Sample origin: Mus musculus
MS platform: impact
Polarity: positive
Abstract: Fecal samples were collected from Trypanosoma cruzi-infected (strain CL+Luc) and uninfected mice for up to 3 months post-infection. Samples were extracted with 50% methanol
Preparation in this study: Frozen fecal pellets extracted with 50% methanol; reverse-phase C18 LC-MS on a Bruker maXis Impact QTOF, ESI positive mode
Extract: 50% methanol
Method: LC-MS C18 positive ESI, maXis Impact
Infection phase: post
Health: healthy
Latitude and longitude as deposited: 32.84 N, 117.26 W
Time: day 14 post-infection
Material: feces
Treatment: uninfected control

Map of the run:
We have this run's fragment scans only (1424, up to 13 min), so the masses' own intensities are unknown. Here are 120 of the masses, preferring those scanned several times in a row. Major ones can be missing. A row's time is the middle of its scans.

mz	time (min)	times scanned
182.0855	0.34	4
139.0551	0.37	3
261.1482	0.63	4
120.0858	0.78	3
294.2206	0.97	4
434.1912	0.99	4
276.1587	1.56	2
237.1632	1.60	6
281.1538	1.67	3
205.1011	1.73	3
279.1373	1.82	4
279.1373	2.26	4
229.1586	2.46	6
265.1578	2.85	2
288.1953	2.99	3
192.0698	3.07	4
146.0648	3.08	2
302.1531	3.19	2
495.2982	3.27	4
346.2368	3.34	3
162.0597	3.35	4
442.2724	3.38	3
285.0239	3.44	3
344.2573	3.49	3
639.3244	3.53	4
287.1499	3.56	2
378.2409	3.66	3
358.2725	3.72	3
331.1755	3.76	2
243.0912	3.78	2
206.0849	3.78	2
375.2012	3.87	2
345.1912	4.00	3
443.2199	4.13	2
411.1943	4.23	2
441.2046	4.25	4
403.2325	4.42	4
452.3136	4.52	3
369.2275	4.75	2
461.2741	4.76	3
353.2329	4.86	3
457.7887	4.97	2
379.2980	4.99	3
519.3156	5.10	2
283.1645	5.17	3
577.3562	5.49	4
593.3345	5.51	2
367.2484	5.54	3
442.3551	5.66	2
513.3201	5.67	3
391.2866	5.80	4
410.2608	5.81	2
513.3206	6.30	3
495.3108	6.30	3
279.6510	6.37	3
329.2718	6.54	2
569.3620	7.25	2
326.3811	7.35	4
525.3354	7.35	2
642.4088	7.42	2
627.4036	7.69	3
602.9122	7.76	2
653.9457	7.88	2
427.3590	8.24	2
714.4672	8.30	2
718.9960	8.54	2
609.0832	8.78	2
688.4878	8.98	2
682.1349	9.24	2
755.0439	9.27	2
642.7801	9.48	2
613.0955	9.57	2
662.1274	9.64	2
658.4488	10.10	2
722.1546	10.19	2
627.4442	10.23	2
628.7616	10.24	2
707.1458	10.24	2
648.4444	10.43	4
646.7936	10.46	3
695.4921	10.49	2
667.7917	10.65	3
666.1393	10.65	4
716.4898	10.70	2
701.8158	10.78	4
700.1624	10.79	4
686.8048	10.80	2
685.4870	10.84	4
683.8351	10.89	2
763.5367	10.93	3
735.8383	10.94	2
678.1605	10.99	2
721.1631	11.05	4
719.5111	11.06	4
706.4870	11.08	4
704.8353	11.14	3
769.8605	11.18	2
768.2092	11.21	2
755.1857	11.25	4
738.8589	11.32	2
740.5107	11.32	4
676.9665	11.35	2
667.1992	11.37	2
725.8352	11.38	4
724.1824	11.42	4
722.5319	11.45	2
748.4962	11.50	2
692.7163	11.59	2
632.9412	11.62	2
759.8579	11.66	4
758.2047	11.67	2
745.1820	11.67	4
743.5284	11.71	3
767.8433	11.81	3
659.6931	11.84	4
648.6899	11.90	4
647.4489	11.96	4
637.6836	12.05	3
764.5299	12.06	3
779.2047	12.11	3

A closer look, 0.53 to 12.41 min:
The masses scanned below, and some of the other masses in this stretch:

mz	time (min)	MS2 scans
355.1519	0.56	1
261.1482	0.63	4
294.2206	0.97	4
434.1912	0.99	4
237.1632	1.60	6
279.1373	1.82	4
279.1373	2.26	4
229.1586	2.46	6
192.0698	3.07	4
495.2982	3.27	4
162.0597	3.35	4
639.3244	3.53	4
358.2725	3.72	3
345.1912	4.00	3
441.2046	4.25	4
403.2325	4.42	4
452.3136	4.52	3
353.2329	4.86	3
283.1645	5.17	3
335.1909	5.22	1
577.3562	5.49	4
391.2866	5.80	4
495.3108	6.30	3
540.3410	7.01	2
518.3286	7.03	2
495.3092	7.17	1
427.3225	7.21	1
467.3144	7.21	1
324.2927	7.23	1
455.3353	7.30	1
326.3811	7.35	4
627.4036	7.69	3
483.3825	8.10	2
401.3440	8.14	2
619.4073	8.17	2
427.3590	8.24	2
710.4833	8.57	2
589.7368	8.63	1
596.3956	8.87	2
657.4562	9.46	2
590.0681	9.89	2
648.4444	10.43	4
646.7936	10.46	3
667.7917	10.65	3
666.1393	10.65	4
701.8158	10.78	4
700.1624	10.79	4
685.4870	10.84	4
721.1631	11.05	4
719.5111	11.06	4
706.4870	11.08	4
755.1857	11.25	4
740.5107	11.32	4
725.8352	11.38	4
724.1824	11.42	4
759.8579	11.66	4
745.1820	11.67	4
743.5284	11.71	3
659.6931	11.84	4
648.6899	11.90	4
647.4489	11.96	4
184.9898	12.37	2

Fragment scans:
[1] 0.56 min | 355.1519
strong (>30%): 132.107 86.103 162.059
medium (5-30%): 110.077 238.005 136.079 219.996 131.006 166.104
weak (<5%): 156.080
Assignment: Tentative composition C16H23N2O7+. This spectrum alone may not be enough to confirm it. Much of the strong signal is not assigned to this ion.

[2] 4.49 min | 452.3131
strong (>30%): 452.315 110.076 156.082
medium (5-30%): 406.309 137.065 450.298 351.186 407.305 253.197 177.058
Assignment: Ion formula C24H42N3O5+; adduct and structure open. This scan alone may not settle the call.

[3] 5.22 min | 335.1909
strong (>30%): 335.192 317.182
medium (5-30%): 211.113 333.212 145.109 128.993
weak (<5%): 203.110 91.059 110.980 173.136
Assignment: Losses from the precursor: H2O to 317.182, C6H10O5 to 173.136. Formula candidates: C17H27N4OS+, score 0.09. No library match.

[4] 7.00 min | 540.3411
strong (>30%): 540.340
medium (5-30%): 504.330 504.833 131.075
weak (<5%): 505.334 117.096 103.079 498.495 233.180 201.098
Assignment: No formula scored well. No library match.

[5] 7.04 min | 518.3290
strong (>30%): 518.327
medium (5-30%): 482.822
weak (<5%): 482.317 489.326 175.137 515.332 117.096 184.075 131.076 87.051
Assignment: Tentative composition C26H49NO7P+. This scan alone may not settle the call.

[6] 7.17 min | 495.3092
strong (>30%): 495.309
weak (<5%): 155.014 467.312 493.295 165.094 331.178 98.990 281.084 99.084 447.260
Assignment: Tentative composition C26H43N2O7+. This scan alone may not settle the call.
Fragment ions: 331.178 C16H27O7+ (loss of C10H16N2); 467.312 C25H43N2O6+ (loss of CO); 495.309 C26H43N2O7+ (precursor)

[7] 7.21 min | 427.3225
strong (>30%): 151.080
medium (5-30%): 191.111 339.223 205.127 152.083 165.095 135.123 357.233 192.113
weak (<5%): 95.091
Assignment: Tentative composition C28H43O3+. Much of the strong signal is not assigned to this ion.

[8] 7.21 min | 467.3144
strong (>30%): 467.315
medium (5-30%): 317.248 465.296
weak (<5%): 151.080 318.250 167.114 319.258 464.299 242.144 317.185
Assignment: Tentative composition C28H44NaO4+. This scan alone may not settle the call.

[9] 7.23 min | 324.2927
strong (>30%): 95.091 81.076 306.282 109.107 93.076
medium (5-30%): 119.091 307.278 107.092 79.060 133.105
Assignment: Tentative composition C20H38NO2+. This scan alone may not settle the call. Much of the strong signal is not assigned to this ion.

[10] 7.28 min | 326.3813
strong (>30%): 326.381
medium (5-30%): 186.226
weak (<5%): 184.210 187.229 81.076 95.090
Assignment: Tentative composition C22H48N+. This scan alone may not settle the call.

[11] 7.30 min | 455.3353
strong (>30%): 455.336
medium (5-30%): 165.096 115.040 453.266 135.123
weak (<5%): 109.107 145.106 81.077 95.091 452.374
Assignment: Tentative composition C24H48NaO6+. This scan alone may not settle the call.

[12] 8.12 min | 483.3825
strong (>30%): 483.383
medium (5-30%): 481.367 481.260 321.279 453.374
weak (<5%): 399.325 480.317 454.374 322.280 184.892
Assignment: Tentative composition C30H52NaO3+. This scan alone may not settle the call.

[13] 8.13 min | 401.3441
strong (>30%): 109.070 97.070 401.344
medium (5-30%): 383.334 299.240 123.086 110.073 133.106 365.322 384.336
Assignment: Ion C27H45O2+, likely [M+H]+ of C27H44O2; structure open. Much of the strong signal is not assigned to this ion.

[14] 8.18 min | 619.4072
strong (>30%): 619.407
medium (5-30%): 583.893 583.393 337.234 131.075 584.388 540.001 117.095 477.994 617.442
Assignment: Tentative composition C39H55O6+. This spectrum alone may not be enough to confirm it.

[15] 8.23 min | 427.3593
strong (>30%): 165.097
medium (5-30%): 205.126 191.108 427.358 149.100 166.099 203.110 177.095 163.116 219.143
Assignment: Tentative composition C29H47O2+. This scan alone may not settle the call. Much of the strong signal is not assigned to this ion.

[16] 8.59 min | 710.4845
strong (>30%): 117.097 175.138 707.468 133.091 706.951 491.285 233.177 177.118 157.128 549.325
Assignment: No formula scored well. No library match.

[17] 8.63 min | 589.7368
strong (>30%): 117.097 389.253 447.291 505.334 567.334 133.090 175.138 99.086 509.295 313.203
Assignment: No formula scored well. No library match.

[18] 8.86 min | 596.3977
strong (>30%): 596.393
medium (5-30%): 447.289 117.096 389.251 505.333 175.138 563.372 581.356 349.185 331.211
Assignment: Losses from the precursor: C3H9NO2 to 505.333. No formula scored well. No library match.

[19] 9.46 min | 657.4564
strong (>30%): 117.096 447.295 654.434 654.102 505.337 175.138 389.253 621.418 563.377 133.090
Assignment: Tentative composition C34H66NaO10+. This spectrum alone may not be enough to confirm it. Much of the strong signal is not assigned to this ion.

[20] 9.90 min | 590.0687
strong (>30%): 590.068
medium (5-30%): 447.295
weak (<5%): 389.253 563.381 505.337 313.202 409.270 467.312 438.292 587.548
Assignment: Likely inorganic or metal-containing ion. This scan alone may not settle the call.

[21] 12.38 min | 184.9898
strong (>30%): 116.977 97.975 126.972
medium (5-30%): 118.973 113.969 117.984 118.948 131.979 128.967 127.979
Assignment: Likely inorganic or metal-containing ion.

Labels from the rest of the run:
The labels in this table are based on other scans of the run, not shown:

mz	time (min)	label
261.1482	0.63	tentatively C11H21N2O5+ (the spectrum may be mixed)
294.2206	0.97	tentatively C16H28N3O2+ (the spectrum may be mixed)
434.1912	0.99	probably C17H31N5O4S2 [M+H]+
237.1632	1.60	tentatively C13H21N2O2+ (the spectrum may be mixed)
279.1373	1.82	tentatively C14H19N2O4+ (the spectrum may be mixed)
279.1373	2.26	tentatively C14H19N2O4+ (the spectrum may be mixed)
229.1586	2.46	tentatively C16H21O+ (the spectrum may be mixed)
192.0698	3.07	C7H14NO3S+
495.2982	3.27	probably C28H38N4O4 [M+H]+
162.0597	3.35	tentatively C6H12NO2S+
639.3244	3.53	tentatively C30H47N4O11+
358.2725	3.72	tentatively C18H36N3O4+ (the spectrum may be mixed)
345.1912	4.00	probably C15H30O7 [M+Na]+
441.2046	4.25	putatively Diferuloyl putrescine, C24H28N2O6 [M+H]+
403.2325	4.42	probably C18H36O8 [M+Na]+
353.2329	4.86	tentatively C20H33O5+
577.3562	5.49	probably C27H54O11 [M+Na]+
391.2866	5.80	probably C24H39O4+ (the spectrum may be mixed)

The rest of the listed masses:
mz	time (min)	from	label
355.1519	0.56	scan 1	tentatively C16H23N2O7+ (the spectrum may be mixed)
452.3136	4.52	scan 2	probably C24H42N3O5+
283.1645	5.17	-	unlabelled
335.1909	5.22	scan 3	unlabelled
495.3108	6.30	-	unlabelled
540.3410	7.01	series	likely a PEG-type polymer or detergent, in a series 44.026 Da apart in neutral mass
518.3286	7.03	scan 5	tentatively C26H49NO7P+, in a PEG-type series, so probably a contaminant
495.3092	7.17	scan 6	tentatively C26H43N2O7+
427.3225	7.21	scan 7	tentatively C28H43O3+ (the spectrum may be mixed)
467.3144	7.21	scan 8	tentatively C28H44NaO4+
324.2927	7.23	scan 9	tentatively C20H38NO2+ (the spectrum may be mixed)
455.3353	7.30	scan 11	tentatively C24H48NaO6+
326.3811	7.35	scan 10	tentatively C22H48N+
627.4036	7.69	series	likely a PEG-type polymer or detergent, in a series 44.026 Da apart in neutral mass
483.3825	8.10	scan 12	tentatively C30H52NaO3+
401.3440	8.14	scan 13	probably C27H44O2 [M+H]+ (the spectrum may be mixed)
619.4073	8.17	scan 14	tentatively C39H55O6+, in a PEG-type series, so probably a contaminant
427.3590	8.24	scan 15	tentatively C29H47O2+ (the spectrum may be mixed)
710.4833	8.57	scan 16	unlabelled
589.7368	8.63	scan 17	unlabelled
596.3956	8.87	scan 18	unlabelled
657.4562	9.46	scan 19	tentatively C34H66NaO10+ (the spectrum may be mixed), in a PEG-type series, so probably a contaminant
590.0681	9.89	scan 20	probably an inorganic or metal-containing ion
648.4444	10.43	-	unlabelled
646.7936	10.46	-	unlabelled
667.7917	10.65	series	likely a PEG-type polymer or detergent, in a series 44.026 Da apart in neutral mass
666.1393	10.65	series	likely a PEG-type polymer or detergent, in a series 44.026 Da apart in neutral mass
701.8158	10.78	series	likely a PEG-type polymer or detergent, in a series 44.026 Da apart in neutral mass
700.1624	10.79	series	likely a PEG-type polymer or detergent, in a series 44.026 Da apart in neutral mass
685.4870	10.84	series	likely a PEG-type polymer or detergent, in a series 44.026 Da apart in neutral mass
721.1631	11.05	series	likely a PEG-type polymer or detergent, in a series 44.026 Da apart in neutral mass
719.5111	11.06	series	likely a PEG-type polymer or detergent, in a series 44.026 Da apart in neutral mass
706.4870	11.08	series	likely a PEG-type polymer or detergent, in a series 44.026 Da apart in neutral mass
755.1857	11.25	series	likely a PEG-type polymer or detergent, in a series 44.026 Da apart in neutral mass
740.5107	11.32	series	likely a PEG-type polymer or detergent, in a series 44.026 Da apart in neutral mass
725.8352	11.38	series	likely a PEG-type polymer or detergent, in a series 44.026 Da apart in neutral mass
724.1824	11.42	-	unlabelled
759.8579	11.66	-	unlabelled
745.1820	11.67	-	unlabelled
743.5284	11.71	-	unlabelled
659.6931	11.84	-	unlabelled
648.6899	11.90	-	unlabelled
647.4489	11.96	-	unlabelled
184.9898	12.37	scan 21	probably an inorganic or metal-containing ion